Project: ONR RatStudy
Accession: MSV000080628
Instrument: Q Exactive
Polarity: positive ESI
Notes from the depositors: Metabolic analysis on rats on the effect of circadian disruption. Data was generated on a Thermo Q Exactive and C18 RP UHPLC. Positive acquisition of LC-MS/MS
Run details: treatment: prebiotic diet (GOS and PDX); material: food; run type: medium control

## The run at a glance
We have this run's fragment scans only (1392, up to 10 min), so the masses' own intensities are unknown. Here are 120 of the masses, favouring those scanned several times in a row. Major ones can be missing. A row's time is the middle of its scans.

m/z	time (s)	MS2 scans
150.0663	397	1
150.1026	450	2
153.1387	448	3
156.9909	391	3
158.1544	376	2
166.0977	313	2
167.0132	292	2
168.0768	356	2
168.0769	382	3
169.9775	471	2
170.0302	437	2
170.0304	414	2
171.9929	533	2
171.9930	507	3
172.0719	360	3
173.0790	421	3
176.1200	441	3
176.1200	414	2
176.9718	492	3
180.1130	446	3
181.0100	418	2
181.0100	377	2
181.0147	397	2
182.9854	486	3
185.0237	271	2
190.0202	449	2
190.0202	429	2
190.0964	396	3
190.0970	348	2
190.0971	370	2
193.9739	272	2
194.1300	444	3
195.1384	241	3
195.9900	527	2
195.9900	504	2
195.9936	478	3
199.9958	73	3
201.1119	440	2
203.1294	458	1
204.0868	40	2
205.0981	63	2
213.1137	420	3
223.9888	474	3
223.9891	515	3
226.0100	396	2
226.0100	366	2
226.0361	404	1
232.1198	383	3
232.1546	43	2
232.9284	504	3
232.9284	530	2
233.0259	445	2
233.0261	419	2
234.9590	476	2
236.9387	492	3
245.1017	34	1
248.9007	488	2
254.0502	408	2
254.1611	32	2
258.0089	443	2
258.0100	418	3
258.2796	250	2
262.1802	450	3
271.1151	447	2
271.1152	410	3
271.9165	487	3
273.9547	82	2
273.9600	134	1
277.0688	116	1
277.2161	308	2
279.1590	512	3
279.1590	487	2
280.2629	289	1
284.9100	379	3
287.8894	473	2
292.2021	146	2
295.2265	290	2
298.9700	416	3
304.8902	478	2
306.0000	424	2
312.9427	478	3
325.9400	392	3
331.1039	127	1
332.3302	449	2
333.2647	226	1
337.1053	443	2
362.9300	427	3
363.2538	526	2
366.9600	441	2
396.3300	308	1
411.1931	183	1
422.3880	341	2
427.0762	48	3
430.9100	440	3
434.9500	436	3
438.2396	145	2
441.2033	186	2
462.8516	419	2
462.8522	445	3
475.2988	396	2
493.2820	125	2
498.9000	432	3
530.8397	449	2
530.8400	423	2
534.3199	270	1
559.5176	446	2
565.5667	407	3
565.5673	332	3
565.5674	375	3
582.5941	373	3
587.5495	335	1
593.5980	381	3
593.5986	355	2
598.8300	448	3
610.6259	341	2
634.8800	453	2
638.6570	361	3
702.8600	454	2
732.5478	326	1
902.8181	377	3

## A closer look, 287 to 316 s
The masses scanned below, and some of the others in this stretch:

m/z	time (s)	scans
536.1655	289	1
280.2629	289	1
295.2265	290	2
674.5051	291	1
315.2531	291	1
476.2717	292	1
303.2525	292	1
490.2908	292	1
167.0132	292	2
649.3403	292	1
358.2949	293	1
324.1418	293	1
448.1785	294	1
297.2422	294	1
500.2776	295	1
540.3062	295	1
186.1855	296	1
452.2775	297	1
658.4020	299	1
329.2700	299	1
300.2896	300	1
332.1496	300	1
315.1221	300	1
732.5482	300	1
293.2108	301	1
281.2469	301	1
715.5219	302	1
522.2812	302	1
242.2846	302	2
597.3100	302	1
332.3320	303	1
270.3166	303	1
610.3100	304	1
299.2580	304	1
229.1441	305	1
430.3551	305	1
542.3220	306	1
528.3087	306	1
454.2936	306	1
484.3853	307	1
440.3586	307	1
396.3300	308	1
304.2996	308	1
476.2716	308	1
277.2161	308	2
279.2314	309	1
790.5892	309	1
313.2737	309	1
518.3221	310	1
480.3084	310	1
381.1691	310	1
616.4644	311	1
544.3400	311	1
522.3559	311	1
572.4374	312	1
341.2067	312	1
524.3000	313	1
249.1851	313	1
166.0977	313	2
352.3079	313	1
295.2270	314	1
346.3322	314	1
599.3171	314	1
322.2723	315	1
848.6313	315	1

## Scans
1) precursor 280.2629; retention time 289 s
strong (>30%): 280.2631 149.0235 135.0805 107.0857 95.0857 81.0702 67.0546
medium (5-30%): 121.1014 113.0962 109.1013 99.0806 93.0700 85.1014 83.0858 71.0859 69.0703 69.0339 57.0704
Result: A weak lead: SPB 18:2;O2, C18H35NO2, [M+H-H2O]+. Estimated probability 0.61.
Annotated peaks: m/z 280.2631 precursor; m/z 135.0805 C9H11O+; m/z 121.1014 C9H13+; m/z 113.0962 C7H13O+; m/z 109.1013 C8H13+; m/z 107.0857 C8H11+; m/z 99.0806 C6H11O+; m/z 95.0857 C7H11+; m/z 93.0700 C7H9+; m/z 85.1014 C6H13+; m/z 83.0858 C6H11+; m/z 81.0702 C6H9+; m/z 71.0859 C5H11+; m/z 69.0703 C5H9+; m/z 69.0339 C4H5O+; m/z 67.0546 C5H7+; m/z 57.0704 C4H9+

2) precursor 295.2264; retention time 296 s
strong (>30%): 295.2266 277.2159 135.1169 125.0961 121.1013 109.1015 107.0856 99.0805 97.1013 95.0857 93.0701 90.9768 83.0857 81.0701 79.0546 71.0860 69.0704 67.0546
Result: Ion formula C18H31O3+; adduct and structure open. Estimated probability 1.00.
Annotated peaks: m/z 295.2266 precursor; m/z 277.2159 C18H29O2+; m/z 135.1169 C10H15+; m/z 125.0961 C8H13O+; m/z 121.1013 C9H13+; m/z 109.1015 C8H13+; m/z 107.0856 C8H11+; m/z 99.0805 C6H11O+; m/z 97.1013 C7H13+; m/z 95.0857 C7H11+; m/z 93.0701 C7H9+; m/z 83.0857 C6H11+; m/z 81.0701 C6H9+; m/z 79.0546 C6H7+; m/z 71.0860 C5H11+; m/z 69.0704 C5H9+; m/z 67.0546 C5H7+

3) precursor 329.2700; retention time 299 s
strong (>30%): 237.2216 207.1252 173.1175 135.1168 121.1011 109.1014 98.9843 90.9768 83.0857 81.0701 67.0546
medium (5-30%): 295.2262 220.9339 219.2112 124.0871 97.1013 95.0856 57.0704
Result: Ion formula C19H37O4+; adduct and structure open. Estimated probability 1.00. Class: Glycerolipids.
Annotated peaks: m/z 295.2262 C18H31O3+; m/z 237.2216 C16H29O+; m/z 219.2112 C16H27+; m/z 173.1175 C9H17O3+; m/z 135.1168 C10H15+; m/z 121.1011 C9H13+; m/z 109.1014 C8H13+; m/z 97.1013 C7H13+; m/z 95.0856 C7H11+; m/z 83.0857 C6H11+; m/z 81.0701 C6H9+; m/z 67.0546 C5H7+; m/z 57.0704 C4H9+

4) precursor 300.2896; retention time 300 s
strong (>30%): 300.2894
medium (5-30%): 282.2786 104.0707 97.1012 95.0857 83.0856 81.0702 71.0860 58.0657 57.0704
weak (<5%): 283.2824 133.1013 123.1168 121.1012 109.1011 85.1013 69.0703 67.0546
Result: Ion formula C18H38NO2+; adduct and structure open. Estimated probability 1.00.
Annotated peaks: m/z 300.2894 precursor; m/z 282.2786 C18H36NO+; m/z 133.1013 C10H13+; m/z 123.1168 C9H15+; m/z 121.1012 C9H13+; m/z 109.1011 C8H13+; m/z 104.0707 C4H10NO2+; m/z 97.1012 C7H13+; m/z 95.0857 C7H11+; m/z 85.1013 C6H13+; m/z 83.0856 C6H11+; m/z 81.0702 C6H9+; m/z 71.0860 C5H11+; m/z 69.0703 C5H9+; m/z 67.0546 C5H7+; m/z 58.0657 C3H8N+; m/z 57.0704 C4H9+

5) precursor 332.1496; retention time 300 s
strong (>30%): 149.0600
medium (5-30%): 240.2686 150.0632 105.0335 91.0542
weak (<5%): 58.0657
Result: Best structure, with high confidence: Diethylene glycol dibenzoate, O=C(OCCOCCOC(=O)c1ccccc1)c1ccccc1 (C18H18O5, [M+NH4]+). Estimated probability 0.97. Class: Benzene and substituted derivatives.
Annotated peaks: m/z 149.0600 C9H9O2+ (piece *CCOC(=O)c1ccccc1); m/z 105.0335 C7H5O+ benzoyl; m/z 91.0542 C7H7+
Ranked candidates for C18H18O5 [M+NH4]+: Diethylene glycol dibenzoate, O=C(OCCOCCOC(=O)c1ccccc1)c1ccccc1 0.97; something else 0.03

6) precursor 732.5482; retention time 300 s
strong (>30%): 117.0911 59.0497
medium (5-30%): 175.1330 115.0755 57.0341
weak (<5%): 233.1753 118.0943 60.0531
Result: Best structure, with high confidence: PPG (12), CC(O)COC(C)COC(C)COC(C)COC(C)COC(C)COC(C)COC(C)COC(C)COC(C)COC(C)COC(C)CO (C36H74O13, [M+NH4]+). Estimated probability 0.95. Class: Organooxygen compounds.
Annotated peaks: m/z 233.1753 C12H25O4+; m/z 175.1330 C9H19O3+; m/z 117.0911 C6H13O2+; m/z 115.0755 C6H11O2+; m/z 59.0497 C3H7O+; m/z 57.0341 C3H5O+
Ranked candidates for C36H74O13 [M+NH4]+: PPG (12), CC(O)COC(C)COC(C)COC(C)COC(C)COC(C)COC(C)COC(C)COC(C)COC(C)COC(C)COC(C)CO 0.95; something else 0.05

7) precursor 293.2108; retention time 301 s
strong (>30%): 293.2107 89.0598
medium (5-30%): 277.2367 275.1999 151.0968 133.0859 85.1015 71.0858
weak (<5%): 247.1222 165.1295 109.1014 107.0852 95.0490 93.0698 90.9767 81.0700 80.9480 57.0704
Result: Ion formula C18H29O3+; adduct and structure open. Estimated probability 0.98.
Annotated peaks: m/z 293.2107 precursor; m/z 275.1999 C18H27O2+; m/z 109.1014 C8H13+; m/z 107.0852 C8H11+; m/z 95.0490 C6H7O+; m/z 93.0698 C7H9+; m/z 85.1015 C6H13+; m/z 81.0700 C6H9+; m/z 71.0858 C5H11+; m/z 57.0704 C4H9+

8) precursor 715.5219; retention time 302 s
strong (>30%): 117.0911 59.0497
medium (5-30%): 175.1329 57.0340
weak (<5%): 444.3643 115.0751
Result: Appears at about the same time as scan 6, and the two masses fit one molecule, C36H74O13, as [M+NH4]+ there and [M+H]+ here. Best structure, with high confidence: PPG (12), CC(O)COC(C)COC(C)COC(C)COC(C)COC(C)COC(C)COC(C)COC(C)COC(C)COC(C)COC(C)CO (C36H74O13, [M+H]+). Estimated probability 0.96. Class: Organooxygen compounds.
Annotated peaks: m/z 175.1329 C9H19O3+; m/z 117.0911 C6H13O2+; m/z 59.0497 C3H7O+; m/z 57.0340 C3H5O+
Ranked candidates for C36H74O13 [M+H]+: PPG (12), CC(O)COC(C)COC(C)COC(C)COC(C)COC(C)COC(C)COC(C)COC(C)COC(C)COC(C)COC(C)CO 0.96; something else 0.04

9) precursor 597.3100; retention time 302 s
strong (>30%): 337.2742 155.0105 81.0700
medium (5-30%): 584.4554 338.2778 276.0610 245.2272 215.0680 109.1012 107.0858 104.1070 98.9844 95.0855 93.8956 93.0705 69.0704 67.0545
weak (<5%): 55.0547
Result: Fragments with one fitting formula: 109.1012 C8H13+, 107.0858 C8H11+, 104.1070 C5H14NO+, 95.0855 C7H11+, 93.0705 C7H9+, 81.0700 C6H9+, 69.0704 C5H9+, 67.0545 C5H7+.

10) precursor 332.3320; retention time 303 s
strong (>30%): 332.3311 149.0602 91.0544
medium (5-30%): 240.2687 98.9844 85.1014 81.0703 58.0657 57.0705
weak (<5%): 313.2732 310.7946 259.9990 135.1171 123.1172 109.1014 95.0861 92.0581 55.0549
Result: [M]+ of C23H42N; probably Benzyl-dimethyl-tetradecylammonium, CCCCCCCCCCCCCC[N+](C)(C)Cc1ccccc1 or a near isomer. Estimated probability 0.82. Class: Benzene and substituted derivatives.
Annotated peaks: m/z 332.3311 precursor; m/z 240.2687 C16H34N+; m/z 135.1171 C10H15+; m/z 123.1172 C9H15+; m/z 109.1014 C8H13+; m/z 95.0861 C7H11+; m/z 91.0544 C7H7+; m/z 85.1014 C6H13+; m/z 81.0703 C6H9+; m/z 58.0657 C3H8N+; m/z 57.0705 C4H9+; m/z 55.0549 C4H7+

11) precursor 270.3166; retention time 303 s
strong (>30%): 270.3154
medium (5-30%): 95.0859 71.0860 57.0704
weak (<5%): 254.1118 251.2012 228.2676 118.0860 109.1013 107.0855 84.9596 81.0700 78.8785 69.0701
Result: Ion formula C18H40N+; adduct and structure open.

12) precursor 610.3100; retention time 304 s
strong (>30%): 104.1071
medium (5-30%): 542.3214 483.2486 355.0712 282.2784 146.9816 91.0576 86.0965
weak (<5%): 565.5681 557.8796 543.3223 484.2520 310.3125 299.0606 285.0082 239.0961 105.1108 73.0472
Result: Fragments with one fitting formula: 104.1071 C5H14NO+, 86.0965 C5H12N+. Often a marker: 104.1071 (choline); isomers are possible.

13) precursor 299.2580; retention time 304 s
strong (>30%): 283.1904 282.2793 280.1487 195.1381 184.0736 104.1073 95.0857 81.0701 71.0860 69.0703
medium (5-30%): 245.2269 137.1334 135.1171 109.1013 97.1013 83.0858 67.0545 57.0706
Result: Precursor loses 3 H2O to 245.2269. Fragments with one fitting formula: 137.1334 C10H17+, 109.1013 C8H13+, 97.1013 C7H13+, 95.0857 C7H11+, 83.0858 C6H11+, 81.0701 C6H9+, 71.0860 C5H11+, 69.0703 C5H9+, 67.0545 C5H7+, 57.0706 C4H9+.

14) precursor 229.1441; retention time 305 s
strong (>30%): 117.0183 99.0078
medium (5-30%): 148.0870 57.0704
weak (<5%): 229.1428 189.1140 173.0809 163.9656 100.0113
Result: Ion C12H21O4+, likely [M+H]+ of C12H20O4; structure open. Estimated probability 0.99. Class: Fatty Acyls.
Annotated peaks: m/z 229.1428 precursor; m/z 117.0183 C4H5O4+; m/z 99.0078 C4H3O3+; m/z 57.0704 C4H9+

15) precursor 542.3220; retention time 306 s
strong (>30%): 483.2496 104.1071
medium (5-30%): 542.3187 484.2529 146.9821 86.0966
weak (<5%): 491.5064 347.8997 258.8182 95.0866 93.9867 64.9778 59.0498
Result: Ion C26H50NNaO7P+, likely [M+Na]+ of C26H50NO7P; structure open. Estimated probability 0.95. Class: Glycerophospholipids.
Annotated peaks: m/z 542.3187 precursor; m/z 483.2496 C23H41NaO7P+; m/z 146.9821 C2H5NaO4P+; m/z 104.1071 C5H14NO+; m/z 86.0966 C5H12N+

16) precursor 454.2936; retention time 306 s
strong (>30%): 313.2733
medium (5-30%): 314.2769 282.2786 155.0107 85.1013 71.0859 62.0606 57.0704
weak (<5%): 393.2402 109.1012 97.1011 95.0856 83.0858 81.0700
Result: Fragments are those of a lysophosphatidylethanolamine. Mass fits LPE 16:0, C21H44NO7P, as [M+H]+.
Annotated peaks: m/z 313.2733 C19H37O3+; m/z 282.2786 C18H36NO+; m/z 155.0107 C3H8O5P+; m/z 109.1012 C8H13+; m/z 95.0856 C7H11+; m/z 85.1013 C6H13+; m/z 71.0859 C5H11+; m/z 62.0606 C2H8NO+; m/z 57.0704 C4H9+

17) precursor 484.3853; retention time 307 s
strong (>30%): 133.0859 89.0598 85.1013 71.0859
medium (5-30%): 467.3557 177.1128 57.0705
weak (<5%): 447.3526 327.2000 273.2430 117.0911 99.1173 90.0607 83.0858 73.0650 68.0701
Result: [M+NH4]+ of C24H50O8; a weak lead is CCCCCCCCCCOCCOCCOCCOCCOCCOCCOCCO or something close to it. Estimated probability 0.67. Class: Organooxygen compounds.
Annotated peaks: m/z 467.3557 C24H51O8+; m/z 327.2000 C14H31O8+; m/z 177.1128 C8H17O4+; m/z 133.0859 C6H13O3+; m/z 89.0598 C4H9O2+; m/z 85.1013 C6H13+; m/z 83.0858 C6H11+; m/z 71.0859 C5H11+; m/z 57.0705 C4H9+

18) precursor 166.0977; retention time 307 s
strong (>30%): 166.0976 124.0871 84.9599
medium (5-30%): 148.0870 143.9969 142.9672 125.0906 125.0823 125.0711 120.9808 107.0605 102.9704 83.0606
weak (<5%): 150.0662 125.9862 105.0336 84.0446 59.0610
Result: Ion formula probably C8H12N3O+.

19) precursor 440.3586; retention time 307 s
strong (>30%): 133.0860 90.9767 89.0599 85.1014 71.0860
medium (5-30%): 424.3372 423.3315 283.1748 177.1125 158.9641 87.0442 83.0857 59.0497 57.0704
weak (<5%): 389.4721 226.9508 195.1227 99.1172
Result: [M+NH4]+ of C22H46O7; a weak lead is CCCCCCCCCCOCCOCCOCCOCCOCCOCCO or something close to it. Estimated probability 0.62. Class: Organooxygen compounds.
Annotated peaks: m/z 423.3315 C22H47O7+; m/z 283.1748 C12H27O7+; m/z 195.1227 C8H19O5+; m/z 177.1125 C8H17O4+; m/z 133.0860 C6H13O3+; m/z 99.1172 C7H15+; m/z 89.0599 C4H9O2+; m/z 87.0442 C4H7O2+; m/z 85.1014 C6H13+; m/z 83.0857 C6H11+; m/z 71.0860 C5H11+; m/z 59.0497 C3H7O+; m/z 57.0704 C4H9+

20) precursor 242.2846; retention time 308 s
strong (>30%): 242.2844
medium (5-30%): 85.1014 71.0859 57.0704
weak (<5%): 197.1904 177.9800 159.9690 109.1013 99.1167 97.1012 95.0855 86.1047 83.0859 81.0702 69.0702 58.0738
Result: Ion formula C16H36N+; adduct and structure open. Estimated probability 1.00. Class: Organonitrogen compounds.
Annotated peaks: m/z 242.2844 precursor; m/z 85.1014 C6H13+; m/z 71.0859 C5H11+; m/z 57.0704 C4H9+

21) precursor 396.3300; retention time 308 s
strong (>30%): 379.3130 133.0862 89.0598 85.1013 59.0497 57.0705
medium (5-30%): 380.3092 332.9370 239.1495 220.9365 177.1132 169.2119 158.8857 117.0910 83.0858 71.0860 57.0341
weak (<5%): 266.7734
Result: Ion C20H46NO6+, likely [M+NH4]+ of C20H42O6; structure open. Estimated probability 0.87. Class: Organooxygen compounds.
Annotated peaks: m/z 239.1495 C10H23O6+; m/z 177.1132 C8H17O4+; m/z 133.0862 C6H13O3+; m/z 117.0910 C6H13O2+; m/z 89.0598 C4H9O2+; m/z 85.1013 C6H13+; m/z 83.0858 C6H11+; m/z 71.0860 C5H11+; m/z 59.0497 C3H7O+; m/z 57.0705 C4H9+; m/z 57.0341 C3H5O+
Ranked candidates for C20H42O6 [M+NH4]+: 2-[2-[2-[2-(2-decoxyethoxy)ethoxy]ethoxy]ethoxy]ethanol, CCCCCCCCCCOCCOCCOCCOCCOCCO 0.15; CCCCCCC(C)CCOCCOCCOCCOCCOCCO 0.04; CCCCCCCC(C)COCCOCCOCCOCCOCCO 0.03; something else 0.78

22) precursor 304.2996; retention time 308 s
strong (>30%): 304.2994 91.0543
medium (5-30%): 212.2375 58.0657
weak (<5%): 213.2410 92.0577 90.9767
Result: [M]+ of C21H38N; a weak lead is Benzododecinium, CCCCCCCCCCCC[N+](C)(C)Cc1ccccc1 or something close to it. Estimated probability 0.67. Class: Benzene and substituted derivatives.
Annotated peaks: m/z 304.2994 precursor; m/z 212.2375 C14H30N+; m/z 91.0543 C7H7+; m/z 58.0657 C3H8N+

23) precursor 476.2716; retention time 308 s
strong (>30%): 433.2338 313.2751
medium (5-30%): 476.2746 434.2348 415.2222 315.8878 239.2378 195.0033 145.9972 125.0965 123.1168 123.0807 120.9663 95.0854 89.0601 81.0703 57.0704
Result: A weak lead: LPE 16:0, C21H44NO7P, [M+Na]+. Estimated probability 0.59.
Annotated peaks: m/z 476.2746 precursor; m/z 433.2338 C19H39NaO7P+; m/z 415.2222 C19H37NaO6P+; m/z 313.2751 C19H37O3+; m/z 239.2378 C16H31O+; m/z 195.0033 C3H9NaO6P+; m/z 145.9972 C2H6NNaO3P+; m/z 125.0965 C8H13O+; m/z 123.1168 C9H15+; m/z 123.0807 C8H11O+; m/z 95.0854 C7H11+; m/z 89.0601 C4H9O2+; m/z 81.0703 C6H9+; m/z 57.0704 C4H9+

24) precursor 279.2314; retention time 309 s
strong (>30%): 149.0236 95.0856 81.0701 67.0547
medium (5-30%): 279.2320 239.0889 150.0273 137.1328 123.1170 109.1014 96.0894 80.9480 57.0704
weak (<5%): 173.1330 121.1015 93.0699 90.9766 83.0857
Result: Ion formula C18H31O2+; adduct and structure open. Estimated probability 1.00. Class: Fatty Acyls.
Annotated peaks: m/z 279.2320 precursor; m/z 137.1328 C10H17+; m/z 123.1170 C9H15+; m/z 121.1015 C9H13+; m/z 109.1014 C8H13+; m/z 95.0856 C7H11+; m/z 93.0699 C7H9+; m/z 81.0701 C6H9+; m/z 67.0547 C5H7+; m/z 57.0704 C4H9+

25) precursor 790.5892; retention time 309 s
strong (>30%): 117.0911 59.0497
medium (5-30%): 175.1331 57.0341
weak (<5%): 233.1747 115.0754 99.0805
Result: [M+NH4]+ of C39H80O14, probably CC(O)COC(C)COC(C)COC(C)COC(C)COC(C)COC(C)COC(C)COC(C)COC(C)COC(C)COC(C)COC(C)CO. Estimated probability 0.77. Class: Organooxygen compounds.
Annotated peaks: m/z 175.1331 C9H19O3+; m/z 117.0911 C6H13O2+; m/z 115.0754 C6H11O2+; m/z 59.0497 C3H7O+; m/z 57.0341 C3H5O+
Ranked candidates for C39H80O14 [M+NH4]+: CC(O)COC(C)COC(C)COC(C)COC(C)COC(C)COC(C)COC(C)COC(C)COC(C)COC(C)COC(C)COC(C)CO 0.77; something else 0.23

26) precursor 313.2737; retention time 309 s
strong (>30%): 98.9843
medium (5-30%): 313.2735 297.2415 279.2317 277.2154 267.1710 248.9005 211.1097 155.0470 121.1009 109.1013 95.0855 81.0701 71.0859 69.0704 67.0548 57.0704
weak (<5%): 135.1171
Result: Ion formula probably C19H37O3+. May be an in-source fragment.

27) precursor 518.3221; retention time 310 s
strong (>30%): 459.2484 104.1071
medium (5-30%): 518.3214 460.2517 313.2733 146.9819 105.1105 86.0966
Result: Lipid LPC 16:0 (C24H50NO7P, [M+Na]+), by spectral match. The spectrum gives chain length, not branching or attachment site. Belongs to lysophosphatidylcholine.
Annotated peaks: m/z 518.3214 precursor; m/z 459.2484 C21H41NaO7P+; m/z 313.2733 C19H37O3+; m/z 146.9819 C2H5NaO4P+; m/z 104.1071 C5H14NO+; m/z 86.0966 C5H12N+

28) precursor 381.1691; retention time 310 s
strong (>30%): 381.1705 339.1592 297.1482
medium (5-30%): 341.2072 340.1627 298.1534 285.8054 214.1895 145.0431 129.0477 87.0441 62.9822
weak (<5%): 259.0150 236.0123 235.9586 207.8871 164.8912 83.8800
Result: Precursor loses C2H2O to 339.1592. Fragments with one fitting formula: 87.0441 C4H7O2+.

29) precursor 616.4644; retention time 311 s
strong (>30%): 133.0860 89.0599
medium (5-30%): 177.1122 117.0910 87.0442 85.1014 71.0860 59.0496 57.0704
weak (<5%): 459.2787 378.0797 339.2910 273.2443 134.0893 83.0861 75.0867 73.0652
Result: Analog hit: Polidocanol | CCCCCCCCCCCCOCCOCCOCCOCCOCCOCCOCCOCCOCCO | [M+NH4]+ | delta +15.9949 | +O. That gives C30H62O11 ([M+NH4]+). Most simply an extra oxygen (hydroxylated or oxidized form), position undetermined. Treat the relationship as a lead only.
Annotated peaks: m/z 273.2443 C16H33O3+; m/z 177.1122 C8H17O4+; m/z 133.0860 C6H13O3+; m/z 117.0910 C6H13O2+; m/z 89.0599 C4H9O2+; m/z 87.0442 C4H7O2+; m/z 85.1014 C6H13+; m/z 83.0861 C6H11+; m/z 73.0652 C4H9O+; m/z 71.0860 C5H11+; m/z 59.0496 C3H7O+; m/z 57.0704 C4H9+

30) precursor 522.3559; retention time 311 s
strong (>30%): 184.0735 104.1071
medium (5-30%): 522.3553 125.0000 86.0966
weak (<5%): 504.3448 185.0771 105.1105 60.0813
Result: lysophosphatidylcholine; LPC 18:1; C26H52NO7P; [M+H]+.
Annotated peaks: m/z 522.3553 precursor; m/z 184.0735 C5H15NO4P+; m/z 125.0000 C2H6O4P+; m/z 104.1071 C5H14NO+; m/z 86.0966 C5H12N+; m/z 60.0813 C3H10N+

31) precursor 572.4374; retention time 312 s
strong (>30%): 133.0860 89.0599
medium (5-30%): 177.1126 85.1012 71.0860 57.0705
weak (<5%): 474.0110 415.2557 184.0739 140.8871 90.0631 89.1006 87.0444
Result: [M+NH4]+ of C28H58O10; a weak lead is CCCCCCCCCCOCCOCCOCCOCCOCCOCCOCCOCCOCCO or something close to it. Estimated probability 0.52. Class: Organooxygen compounds.
Annotated peaks: m/z 177.1126 C8H17O4+; m/z 133.0860 C6H13O3+; m/z 89.0599 C4H9O2+; m/z 87.0444 C4H7O2+; m/z 85.1012 C6H13+; m/z 71.0860 C5H11+; m/z 57.0705 C4H9+

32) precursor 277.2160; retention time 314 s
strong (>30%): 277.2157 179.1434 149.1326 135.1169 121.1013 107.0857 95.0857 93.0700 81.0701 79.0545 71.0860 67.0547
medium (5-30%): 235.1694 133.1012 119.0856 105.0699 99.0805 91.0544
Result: Ion formula C18H29O2+; adduct and structure open. Estimated probability 1.00.
Annotated peaks: m/z 277.2157 precursor; m/z 235.1694 C15H23O2+; m/z 179.1434 C12H19O+; m/z 149.1326 C11H17+; m/z 135.1169 C10H15+; m/z 133.1012 C10H13+; m/z 121.1013 C9H13+; m/z 119.0856 C9H11+; m/z 107.0857 C8H11+; m/z 105.0699 C8H9+; m/z 99.0805 C6H11O+; m/z 95.0857 C7H11+; m/z 93.0700 C7H9+; m/z 91.0544 C7H7+; m/z 81.0701 C6H9+; m/z 79.0545 C6H7+; m/z 71.0860 C5H11+; m/z 67.0547 C5H7+

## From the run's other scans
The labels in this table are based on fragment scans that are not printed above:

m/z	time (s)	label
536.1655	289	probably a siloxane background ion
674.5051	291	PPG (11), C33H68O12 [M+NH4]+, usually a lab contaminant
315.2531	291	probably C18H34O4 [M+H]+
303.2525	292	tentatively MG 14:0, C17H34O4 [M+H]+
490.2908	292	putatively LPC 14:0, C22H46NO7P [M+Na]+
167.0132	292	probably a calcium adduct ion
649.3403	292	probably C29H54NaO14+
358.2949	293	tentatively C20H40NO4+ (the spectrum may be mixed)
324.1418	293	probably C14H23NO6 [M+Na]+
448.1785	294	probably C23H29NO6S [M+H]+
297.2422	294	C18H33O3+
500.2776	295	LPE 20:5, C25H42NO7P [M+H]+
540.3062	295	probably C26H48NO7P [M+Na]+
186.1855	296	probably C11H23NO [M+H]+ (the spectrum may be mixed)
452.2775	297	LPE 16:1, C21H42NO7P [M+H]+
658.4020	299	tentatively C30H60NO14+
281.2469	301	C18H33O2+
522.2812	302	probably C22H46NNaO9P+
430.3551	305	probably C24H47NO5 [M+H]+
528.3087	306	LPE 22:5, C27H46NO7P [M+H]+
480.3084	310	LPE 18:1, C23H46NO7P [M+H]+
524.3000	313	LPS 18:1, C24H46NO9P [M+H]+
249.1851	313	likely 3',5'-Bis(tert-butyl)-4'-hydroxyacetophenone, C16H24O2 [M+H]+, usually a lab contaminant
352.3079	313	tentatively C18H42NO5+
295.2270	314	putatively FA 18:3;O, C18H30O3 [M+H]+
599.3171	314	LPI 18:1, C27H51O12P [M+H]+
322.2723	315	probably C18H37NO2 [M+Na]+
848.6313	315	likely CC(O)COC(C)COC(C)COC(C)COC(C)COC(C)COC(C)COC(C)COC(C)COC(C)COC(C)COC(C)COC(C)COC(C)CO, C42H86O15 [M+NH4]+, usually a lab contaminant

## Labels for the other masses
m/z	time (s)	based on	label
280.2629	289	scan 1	tentatively SPB 18:2;O2, C18H35NO2 [M+H-H2O]+
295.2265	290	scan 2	C18H31O3+
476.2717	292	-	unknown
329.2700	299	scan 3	C19H37O4+
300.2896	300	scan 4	C18H38NO2+
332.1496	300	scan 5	Diethylene glycol dibenzoate, C18H18O5 [M+NH4]+, usually a lab contaminant
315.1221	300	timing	probably [M+H]+ of the molecule that gives 332.1496 (Diethylene glycol dibenzoate), usually a lab contaminant
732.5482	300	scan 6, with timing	probably [M+NH4]+ of the molecule that gives 715.5219 (PPG (12)), usually a lab contaminant
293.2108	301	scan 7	C18H29O3+
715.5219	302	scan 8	PPG (12), C36H74O13 [M+H]+, usually a lab contaminant
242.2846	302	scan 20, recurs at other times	C16H36N+ (perhaps background, or a peak's tail)
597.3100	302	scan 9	unknown
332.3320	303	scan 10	likely Benzyl-dimethyl-tetradecylammonium or an isomer, C23H42N [M]+, usually a lab contaminant
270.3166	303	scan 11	probably C18H40N+
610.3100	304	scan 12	unknown
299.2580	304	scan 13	unknown
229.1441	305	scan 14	probably C12H20O4 [M+H]+
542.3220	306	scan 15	probably C26H50NO7P [M+Na]+
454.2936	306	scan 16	LPE 16:0, C21H44NO7P [M+H]+
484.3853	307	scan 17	tentatively CCCCCCCCCCOCCOCCOCCOCCOCCOCCOCCO or an isomer, C24H50O8 [M+NH4]+, usually a lab contaminant
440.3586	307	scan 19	tentatively CCCCCCCCCCOCCOCCOCCOCCOCCOCCO or an isomer, C22H46O7 [M+NH4]+, usually a lab contaminant
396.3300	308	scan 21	probably C20H42O6 [M+NH4]+
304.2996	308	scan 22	tentatively Benzododecinium or an isomer, C21H38N [M]+, usually a lab contaminant
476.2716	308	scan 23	tentatively LPE 16:0, C21H44NO7P [M+Na]+
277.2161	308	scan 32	C18H29O2+
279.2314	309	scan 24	C18H31O2+
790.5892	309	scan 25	likely CC(O)COC(C)COC(C)COC(C)COC(C)COC(C)COC(C)COC(C)COC(C)COC(C)COC(C)COC(C)COC(C)CO, C39H80O14 [M+NH4]+, usually a lab contaminant
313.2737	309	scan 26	tentatively C19H37O3+
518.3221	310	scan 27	putatively LPC 16:0, C24H50NO7P [M+Na]+
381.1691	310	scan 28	unknown
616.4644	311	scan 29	probably C30H62O11 [M+NH4]+
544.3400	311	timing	probably [M+Na]+ of the molecule that gives 522.3559 (LPC 18:1)
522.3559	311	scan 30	LPC 18:1, C26H52NO7P [M+H]+
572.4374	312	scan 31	tentatively CCCCCCCCCCOCCOCCOCCOCCOCCOCCOCCOCCOCCO or an isomer, C28H58O10 [M+NH4]+, usually a lab contaminant
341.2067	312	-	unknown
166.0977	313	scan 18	tentatively C8H12N3O+
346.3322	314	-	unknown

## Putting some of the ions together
- At 300 s, 2 masses probably come from one molecule, Diethylene glycol dibenzoate (C18H18O5), usually a lab contaminant: 332.1496 [M+NH4]+ and 315.1221 [M+H]+.
- At 302 s, 2 masses probably come from one molecule, PPG (12) (C36H74O13), usually a lab contaminant: 715.5219 [M+H]+ and 732.5482 [M+NH4]+.
- At 311 s, 2 masses probably come from one molecule, LPC 18:1 (C26H52NO7P): 522.3559 [M+H]+ and 544.3400 [M+Na]+.